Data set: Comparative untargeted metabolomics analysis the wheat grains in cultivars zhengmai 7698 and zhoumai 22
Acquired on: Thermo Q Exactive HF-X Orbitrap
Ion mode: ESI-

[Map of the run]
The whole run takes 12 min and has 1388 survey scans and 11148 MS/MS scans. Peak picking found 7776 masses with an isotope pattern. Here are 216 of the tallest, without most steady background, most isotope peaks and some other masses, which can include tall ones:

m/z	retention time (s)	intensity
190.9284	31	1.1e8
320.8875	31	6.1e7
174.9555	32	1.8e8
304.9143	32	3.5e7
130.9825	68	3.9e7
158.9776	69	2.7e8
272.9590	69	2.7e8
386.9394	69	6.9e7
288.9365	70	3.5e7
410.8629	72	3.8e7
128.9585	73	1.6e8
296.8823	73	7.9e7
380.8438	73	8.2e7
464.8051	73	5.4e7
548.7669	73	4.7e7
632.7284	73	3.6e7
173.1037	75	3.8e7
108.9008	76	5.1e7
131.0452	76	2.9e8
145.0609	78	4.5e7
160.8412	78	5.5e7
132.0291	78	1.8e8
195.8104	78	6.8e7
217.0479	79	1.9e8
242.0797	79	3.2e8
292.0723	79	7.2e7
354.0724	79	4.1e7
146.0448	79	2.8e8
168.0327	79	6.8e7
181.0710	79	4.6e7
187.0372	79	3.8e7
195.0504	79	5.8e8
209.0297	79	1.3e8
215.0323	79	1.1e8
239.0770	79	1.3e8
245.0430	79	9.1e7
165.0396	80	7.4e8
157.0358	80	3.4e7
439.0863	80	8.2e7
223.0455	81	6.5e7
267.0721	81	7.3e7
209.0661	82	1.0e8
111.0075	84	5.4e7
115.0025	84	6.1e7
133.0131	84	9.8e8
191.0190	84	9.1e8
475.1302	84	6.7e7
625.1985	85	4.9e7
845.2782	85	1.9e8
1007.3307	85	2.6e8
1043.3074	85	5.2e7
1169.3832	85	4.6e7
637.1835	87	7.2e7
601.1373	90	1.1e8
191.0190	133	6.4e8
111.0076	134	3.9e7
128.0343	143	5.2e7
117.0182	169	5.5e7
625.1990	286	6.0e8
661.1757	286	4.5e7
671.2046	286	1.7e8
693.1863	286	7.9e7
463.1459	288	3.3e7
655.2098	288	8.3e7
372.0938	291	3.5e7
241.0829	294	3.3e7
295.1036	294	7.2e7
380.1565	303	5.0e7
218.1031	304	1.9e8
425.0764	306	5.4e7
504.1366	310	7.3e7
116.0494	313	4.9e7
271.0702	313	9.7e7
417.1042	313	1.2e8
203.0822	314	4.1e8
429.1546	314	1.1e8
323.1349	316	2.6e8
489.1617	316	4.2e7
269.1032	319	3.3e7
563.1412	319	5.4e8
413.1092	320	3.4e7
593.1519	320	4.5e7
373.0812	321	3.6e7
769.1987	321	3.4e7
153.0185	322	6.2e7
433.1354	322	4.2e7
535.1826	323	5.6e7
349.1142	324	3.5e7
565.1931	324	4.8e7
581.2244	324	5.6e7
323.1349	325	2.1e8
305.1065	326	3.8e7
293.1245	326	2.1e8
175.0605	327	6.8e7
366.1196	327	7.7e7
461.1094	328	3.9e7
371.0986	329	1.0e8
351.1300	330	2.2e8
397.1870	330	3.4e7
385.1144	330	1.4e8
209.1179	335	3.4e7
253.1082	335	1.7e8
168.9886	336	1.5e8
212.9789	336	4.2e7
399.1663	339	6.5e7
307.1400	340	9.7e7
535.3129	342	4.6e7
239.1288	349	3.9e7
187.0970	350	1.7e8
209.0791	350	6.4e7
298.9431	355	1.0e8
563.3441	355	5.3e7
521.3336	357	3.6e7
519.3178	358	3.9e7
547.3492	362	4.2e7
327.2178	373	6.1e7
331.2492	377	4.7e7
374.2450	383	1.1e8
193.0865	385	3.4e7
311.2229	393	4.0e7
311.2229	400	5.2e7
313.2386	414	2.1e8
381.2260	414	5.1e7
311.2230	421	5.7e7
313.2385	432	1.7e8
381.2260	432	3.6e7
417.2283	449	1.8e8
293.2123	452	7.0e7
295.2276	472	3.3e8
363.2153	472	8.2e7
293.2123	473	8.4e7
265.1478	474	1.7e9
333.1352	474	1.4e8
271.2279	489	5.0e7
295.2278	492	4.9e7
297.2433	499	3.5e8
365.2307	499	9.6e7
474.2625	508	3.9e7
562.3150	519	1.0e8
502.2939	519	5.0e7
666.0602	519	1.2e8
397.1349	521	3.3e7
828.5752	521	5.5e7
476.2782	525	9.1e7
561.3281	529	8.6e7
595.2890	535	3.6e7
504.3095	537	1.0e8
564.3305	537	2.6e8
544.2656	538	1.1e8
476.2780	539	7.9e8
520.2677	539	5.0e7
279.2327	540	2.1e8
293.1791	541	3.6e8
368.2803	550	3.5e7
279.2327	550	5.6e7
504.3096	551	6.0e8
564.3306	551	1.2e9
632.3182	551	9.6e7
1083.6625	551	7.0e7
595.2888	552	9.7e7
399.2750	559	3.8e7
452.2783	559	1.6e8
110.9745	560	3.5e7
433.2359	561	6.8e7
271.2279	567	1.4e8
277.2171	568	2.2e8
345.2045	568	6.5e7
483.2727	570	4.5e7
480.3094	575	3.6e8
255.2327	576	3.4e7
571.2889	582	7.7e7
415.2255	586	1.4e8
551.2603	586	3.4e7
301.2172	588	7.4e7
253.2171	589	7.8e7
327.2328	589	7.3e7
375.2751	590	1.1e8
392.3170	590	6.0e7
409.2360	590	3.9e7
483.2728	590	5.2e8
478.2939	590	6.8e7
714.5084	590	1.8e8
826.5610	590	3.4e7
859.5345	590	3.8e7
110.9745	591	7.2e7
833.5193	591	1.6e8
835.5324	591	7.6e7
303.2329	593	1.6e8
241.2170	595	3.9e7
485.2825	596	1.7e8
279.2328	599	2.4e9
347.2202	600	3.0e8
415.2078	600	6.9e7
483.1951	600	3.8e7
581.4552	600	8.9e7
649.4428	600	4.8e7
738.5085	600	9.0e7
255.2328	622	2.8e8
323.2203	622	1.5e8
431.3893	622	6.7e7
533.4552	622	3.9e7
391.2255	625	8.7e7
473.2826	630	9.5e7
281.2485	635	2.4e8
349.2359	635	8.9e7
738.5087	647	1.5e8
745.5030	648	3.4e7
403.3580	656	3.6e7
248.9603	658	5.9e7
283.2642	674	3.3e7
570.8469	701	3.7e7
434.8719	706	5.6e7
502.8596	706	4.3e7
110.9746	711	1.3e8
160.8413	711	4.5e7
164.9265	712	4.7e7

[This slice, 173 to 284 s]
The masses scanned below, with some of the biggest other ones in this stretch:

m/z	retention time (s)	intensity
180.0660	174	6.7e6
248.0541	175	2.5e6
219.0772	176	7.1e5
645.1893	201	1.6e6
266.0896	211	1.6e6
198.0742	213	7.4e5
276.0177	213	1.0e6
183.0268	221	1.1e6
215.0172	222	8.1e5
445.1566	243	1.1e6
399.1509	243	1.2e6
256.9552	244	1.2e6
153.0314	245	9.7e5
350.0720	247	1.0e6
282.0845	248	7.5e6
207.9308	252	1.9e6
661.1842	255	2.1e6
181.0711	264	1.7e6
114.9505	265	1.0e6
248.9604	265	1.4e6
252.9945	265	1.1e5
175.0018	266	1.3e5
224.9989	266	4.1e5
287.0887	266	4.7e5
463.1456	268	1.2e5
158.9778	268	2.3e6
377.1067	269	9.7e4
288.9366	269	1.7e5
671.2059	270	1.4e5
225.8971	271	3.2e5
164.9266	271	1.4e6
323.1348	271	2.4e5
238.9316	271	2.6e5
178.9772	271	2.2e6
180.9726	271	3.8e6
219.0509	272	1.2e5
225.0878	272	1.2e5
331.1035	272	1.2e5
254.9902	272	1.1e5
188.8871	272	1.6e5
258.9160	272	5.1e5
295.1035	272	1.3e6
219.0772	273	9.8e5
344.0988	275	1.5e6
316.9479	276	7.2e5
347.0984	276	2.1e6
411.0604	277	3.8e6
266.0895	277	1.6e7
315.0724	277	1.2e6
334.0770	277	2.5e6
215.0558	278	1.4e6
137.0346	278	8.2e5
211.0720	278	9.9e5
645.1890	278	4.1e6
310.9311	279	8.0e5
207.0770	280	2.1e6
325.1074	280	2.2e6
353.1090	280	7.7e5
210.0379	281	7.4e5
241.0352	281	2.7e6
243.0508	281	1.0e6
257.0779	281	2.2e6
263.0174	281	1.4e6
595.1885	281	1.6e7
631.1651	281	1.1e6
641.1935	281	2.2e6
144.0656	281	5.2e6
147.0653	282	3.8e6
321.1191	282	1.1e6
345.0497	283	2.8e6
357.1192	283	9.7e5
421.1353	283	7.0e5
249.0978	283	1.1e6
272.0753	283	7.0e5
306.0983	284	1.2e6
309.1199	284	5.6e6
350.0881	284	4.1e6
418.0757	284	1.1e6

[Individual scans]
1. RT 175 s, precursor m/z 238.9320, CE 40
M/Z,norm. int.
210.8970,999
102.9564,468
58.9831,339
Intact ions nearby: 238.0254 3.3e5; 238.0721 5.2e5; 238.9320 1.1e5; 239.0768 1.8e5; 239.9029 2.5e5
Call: Likely inorganic or metal-containing ion. A better scan would help confirm this. The spectrum may be mixed.

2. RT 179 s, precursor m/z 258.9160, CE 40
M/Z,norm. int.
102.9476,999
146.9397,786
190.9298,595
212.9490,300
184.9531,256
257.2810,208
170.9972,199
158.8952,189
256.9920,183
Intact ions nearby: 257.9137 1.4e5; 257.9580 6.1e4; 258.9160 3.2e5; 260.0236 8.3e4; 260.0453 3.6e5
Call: Likely inorganic or metal-containing ion.

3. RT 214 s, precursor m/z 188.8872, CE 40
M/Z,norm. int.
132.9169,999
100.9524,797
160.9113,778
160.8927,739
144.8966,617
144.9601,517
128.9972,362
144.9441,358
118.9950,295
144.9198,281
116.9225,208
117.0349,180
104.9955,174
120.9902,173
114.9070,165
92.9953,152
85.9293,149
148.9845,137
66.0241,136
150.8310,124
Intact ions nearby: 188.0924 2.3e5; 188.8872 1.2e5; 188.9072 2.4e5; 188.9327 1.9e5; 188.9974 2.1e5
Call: Likely inorganic or metal-containing ion. The spectrum may be mixed.

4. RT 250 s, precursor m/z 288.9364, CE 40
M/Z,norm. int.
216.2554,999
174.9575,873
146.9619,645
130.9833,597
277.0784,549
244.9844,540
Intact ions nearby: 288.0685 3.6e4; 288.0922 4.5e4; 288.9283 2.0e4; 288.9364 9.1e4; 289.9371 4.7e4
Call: Likely inorganic or metal-containing ion.

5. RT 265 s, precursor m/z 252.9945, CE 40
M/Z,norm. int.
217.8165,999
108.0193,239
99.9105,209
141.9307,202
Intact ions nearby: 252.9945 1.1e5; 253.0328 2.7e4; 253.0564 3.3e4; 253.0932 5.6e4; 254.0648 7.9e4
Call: Likely inorganic or metal-containing ion. The spectrum may be mixed.

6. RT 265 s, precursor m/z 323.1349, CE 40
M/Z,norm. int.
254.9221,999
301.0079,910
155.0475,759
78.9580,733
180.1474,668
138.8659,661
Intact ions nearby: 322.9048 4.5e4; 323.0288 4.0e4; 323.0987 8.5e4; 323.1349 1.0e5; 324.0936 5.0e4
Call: Tentative composition C13H23O9-. A better scan would help confirm this. Much of the strong signal is not assigned to this ion. The spectrum may be mixed.

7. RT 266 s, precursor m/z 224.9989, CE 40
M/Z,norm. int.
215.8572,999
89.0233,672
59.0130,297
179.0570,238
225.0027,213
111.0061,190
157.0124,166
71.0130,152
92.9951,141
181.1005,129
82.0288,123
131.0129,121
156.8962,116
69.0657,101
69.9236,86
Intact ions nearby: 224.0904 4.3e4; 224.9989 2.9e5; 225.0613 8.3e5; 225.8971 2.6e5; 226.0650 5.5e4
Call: Formula: undetermined. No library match. The spectrum may be mixed.

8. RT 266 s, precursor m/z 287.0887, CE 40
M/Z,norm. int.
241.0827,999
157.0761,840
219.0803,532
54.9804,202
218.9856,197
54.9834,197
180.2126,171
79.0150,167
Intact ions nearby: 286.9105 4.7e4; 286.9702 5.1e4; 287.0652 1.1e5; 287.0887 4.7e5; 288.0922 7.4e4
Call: Mass differences fit CH2O2 to 241.0827. Formula: undetermined. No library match.

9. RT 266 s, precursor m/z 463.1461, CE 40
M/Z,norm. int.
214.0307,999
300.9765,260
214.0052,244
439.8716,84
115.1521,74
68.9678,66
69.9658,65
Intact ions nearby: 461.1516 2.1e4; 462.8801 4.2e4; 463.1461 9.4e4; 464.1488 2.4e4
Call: The ion is C19H27O13-. A better scan would help confirm this.

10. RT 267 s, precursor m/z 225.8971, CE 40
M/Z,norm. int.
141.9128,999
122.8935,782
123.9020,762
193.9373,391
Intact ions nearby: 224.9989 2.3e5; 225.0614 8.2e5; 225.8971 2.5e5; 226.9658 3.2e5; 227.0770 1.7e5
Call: Likely inorganic or metal-containing ion.

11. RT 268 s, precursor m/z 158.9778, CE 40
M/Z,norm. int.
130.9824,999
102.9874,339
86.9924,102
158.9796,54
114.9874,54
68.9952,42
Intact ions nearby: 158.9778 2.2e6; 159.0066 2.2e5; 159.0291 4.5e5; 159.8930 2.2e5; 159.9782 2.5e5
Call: Likely magnesium adduct ion: MgC3H3O6-.

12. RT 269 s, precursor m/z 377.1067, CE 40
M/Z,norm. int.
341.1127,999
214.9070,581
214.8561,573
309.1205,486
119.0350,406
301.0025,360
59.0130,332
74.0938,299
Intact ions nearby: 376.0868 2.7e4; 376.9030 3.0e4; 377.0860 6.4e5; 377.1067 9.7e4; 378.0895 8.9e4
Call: Tentative composition C13H22NaO11-. Another ion of the same compound would help confirm this. Much of the strong signal is not assigned to this ion. The spectrum may be mixed.

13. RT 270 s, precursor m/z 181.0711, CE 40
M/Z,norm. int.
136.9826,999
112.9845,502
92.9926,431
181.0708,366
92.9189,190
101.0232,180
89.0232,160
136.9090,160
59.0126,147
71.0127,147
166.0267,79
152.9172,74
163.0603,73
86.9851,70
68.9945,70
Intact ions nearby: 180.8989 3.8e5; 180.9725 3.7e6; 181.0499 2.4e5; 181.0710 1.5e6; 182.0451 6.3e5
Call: Formula: undetermined. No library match. The spectrum may be mixed.

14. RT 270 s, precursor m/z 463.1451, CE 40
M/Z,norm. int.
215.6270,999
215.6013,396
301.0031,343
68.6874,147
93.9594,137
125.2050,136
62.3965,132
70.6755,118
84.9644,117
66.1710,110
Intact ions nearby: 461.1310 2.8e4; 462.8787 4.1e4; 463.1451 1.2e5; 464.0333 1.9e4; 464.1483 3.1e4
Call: The ion is C19H27O13-. A better scan would help confirm this. Much of the strong signal is not assigned to this ion.

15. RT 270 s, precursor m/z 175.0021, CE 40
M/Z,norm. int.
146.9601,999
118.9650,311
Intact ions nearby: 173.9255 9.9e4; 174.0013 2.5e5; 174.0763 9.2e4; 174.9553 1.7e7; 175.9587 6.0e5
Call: Likely inorganic or metal-containing ion. The spectrum may be mixed.

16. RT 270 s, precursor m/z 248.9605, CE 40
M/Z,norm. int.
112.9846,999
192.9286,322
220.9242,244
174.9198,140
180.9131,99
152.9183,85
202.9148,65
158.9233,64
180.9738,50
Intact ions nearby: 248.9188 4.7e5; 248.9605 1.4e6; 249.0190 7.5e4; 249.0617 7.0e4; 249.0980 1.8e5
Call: Likely inorganic or metal-containing ion.

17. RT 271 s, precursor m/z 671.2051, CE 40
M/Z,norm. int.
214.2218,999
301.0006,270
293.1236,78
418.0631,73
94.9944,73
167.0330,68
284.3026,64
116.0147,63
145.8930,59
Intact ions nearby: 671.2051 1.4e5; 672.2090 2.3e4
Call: Tentative composition C26H39O20-. Another ion of the same compound would help confirm this. Much of the strong signal is not assigned to this ion.

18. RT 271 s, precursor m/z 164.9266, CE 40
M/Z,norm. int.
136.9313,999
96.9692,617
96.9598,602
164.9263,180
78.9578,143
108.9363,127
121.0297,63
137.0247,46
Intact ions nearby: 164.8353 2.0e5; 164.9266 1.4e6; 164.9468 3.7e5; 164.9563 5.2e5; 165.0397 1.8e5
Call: Likely inorganic or metal-containing ion. The spectrum may be mixed.

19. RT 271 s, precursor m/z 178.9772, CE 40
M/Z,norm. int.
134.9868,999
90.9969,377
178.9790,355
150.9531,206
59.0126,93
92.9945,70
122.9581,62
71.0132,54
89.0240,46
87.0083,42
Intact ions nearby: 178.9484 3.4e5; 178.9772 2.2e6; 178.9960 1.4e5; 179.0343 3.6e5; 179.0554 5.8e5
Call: Mass differences fit CO2 to 134.9868. Formula: undetermined. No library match.

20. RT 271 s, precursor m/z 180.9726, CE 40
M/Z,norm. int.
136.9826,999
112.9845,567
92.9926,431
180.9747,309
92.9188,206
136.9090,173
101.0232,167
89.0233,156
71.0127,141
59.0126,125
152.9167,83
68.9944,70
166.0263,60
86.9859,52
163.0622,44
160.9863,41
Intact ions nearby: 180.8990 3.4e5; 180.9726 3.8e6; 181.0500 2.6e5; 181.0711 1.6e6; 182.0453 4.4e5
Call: Likely inorganic or metal-containing ion.

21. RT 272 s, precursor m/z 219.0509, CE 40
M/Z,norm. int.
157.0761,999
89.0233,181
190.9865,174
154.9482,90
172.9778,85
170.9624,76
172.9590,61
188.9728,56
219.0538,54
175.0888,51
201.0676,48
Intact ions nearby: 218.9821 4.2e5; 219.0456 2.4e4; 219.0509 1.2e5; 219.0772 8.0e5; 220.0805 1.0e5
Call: Tentative composition C8H11O7-. Another ion of the same compound would help confirm this. Much of the strong signal is not assigned to this ion. The spectrum may be mixed.

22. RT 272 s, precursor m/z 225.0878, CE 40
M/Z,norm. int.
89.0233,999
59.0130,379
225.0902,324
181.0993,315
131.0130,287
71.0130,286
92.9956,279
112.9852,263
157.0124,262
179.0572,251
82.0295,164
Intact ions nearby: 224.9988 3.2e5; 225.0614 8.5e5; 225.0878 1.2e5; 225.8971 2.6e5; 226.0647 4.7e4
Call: Likely formula C10H14N2O4 ([M-H]-, ion C10H13N2O4-). A better scan would help confirm this. The spectrum may be mixed.

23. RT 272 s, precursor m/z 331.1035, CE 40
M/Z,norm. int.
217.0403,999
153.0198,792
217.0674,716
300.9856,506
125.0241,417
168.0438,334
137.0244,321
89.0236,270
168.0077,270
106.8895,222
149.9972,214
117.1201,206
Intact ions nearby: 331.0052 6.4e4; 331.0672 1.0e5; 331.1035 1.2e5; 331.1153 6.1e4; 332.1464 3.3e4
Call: Tentative composition C14H19O9-. The spectrum may be mixed.

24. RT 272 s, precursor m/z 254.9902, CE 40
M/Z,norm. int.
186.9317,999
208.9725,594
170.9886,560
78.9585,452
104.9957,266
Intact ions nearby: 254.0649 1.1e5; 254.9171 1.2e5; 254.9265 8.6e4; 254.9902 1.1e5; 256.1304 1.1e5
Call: Likely inorganic or metal-containing ion. The spectrum may be mixed.

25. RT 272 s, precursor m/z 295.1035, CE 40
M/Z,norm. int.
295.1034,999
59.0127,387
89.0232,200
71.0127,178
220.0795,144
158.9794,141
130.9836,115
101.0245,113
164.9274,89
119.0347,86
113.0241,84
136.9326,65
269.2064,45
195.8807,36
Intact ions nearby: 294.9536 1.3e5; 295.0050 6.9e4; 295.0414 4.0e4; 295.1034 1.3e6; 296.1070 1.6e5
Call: Formula: undetermined. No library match.

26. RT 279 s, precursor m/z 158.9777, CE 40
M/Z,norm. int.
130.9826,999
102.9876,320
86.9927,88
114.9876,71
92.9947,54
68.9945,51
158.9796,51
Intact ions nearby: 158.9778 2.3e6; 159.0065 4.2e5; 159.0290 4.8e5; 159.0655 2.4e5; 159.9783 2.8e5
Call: Likely magnesium adduct ion: MgC3H3O6-.

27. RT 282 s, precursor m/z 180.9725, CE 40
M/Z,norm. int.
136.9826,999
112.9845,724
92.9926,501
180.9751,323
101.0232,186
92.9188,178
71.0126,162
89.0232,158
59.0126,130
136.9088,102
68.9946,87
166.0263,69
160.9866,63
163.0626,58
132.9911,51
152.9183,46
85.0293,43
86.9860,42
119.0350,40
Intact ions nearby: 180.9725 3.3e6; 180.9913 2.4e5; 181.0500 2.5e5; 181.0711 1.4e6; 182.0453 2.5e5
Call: Likely inorganic or metal-containing ion.

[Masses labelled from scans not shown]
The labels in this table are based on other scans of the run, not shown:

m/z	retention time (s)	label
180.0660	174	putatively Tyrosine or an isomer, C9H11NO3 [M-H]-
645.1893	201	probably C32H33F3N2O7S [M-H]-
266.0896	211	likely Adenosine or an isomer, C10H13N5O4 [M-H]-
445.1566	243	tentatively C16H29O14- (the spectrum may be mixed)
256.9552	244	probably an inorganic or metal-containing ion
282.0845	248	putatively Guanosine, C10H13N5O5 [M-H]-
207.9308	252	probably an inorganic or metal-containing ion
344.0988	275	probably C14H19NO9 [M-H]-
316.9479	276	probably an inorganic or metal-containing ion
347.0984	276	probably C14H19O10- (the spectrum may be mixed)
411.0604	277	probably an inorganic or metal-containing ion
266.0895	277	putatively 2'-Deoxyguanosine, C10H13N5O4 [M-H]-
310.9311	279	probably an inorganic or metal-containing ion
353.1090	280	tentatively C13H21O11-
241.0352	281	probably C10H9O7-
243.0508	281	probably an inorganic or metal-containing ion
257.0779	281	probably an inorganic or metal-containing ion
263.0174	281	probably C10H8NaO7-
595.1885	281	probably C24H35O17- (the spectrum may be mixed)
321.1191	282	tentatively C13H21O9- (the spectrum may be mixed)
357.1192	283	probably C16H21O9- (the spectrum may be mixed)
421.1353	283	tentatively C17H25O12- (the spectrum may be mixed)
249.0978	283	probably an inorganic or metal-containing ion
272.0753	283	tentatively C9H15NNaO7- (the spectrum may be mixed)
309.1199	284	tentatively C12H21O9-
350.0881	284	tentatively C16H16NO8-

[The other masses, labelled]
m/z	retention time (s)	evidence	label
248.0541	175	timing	probably [M-H+HCOONa]- of the molecule that gives 180.0660 (putatively Tyrosine or an isomer)
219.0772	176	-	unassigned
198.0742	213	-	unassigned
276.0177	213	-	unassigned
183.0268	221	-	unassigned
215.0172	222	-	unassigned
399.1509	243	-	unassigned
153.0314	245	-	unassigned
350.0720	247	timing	probably [M-H+HCOONa]- of the molecule that gives 282.0845 (putatively Guanosine)
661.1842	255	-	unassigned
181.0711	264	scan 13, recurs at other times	unassigned (perhaps background, or a peak's tail)
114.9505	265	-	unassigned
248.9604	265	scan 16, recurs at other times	probably an inorganic or metal-containing ion (perhaps background, or a peak's tail)
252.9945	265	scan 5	probably an inorganic or metal-containing ion
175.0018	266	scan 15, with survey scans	probably an isotope peak of 173.0058
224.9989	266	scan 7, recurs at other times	unassigned (perhaps background, or a peak's tail)
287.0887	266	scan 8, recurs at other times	unassigned (perhaps background, or a peak's tail)
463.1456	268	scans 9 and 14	probably C19H27O13-
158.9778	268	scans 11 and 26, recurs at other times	probably a magnesium adduct ion (perhaps background, or a peak's tail)
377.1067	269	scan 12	tentatively C13H22NaO11- (the spectrum may be mixed)
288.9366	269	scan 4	probably an inorganic or metal-containing ion
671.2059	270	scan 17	tentatively C26H39O20- (the spectrum may be mixed)
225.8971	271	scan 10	probably an inorganic or metal-containing ion
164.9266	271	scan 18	probably an inorganic or metal-containing ion
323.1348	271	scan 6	tentatively C13H23O9- (the spectrum may be mixed)
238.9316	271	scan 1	probably an inorganic or metal-containing ion
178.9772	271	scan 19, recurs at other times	unassigned (perhaps background, or a peak's tail)
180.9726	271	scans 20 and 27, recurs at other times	probably an inorganic or metal-containing ion (perhaps background, or a peak's tail)
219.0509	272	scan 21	tentatively C8H11O7- (the spectrum may be mixed)
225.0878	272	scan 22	probably C10H14N2O4 [M-H]- (the spectrum may be mixed)
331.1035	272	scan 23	tentatively C14H19O9- (the spectrum may be mixed)
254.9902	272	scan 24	probably an inorganic or metal-containing ion
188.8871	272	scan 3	probably an inorganic or metal-containing ion
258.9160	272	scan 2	probably an inorganic or metal-containing ion
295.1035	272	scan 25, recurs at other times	unassigned (perhaps background, or a peak's tail)
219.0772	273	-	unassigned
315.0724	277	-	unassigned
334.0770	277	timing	probably [M-H+HCOONa]- of the molecule that gives 266.0895 (putatively 2'-Deoxyguanosine)
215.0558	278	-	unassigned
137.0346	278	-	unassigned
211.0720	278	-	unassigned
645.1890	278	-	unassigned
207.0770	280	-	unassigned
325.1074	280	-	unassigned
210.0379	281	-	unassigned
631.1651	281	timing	probably [M+Cl]- of the molecule that gives 595.1885 (C24H36O17)
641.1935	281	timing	probably [M+HCOO]- of the molecule that gives 595.1885 (C24H36O17)
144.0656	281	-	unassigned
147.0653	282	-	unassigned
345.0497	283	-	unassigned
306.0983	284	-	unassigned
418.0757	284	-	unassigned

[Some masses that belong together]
- At 174 s, 2 masses probably come from one molecule, putatively Tyrosine or an isomer (C9H11NO3): 180.0660 [M-H]- and 248.0541 [M-H+HCOONa]-.
- At 248 s, 2 masses probably come from one molecule, putatively Guanosine (C10H13N5O5): 282.0845 [M-H]- and 350.0720 [M-H+HCOONa]-.
- At 277 s, 2 masses probably come from one molecule, putatively 2'-Deoxyguanosine (C10H13N5O4): 266.0895 [M-H]- and 334.0770 [M-H+HCOONa]-.
- At 281 s, 3 masses probably come from one molecule, C24H36O17: 595.1885 [M-H]-, 641.1935 [M+HCOO]- and 631.1651 [M+Cl]-.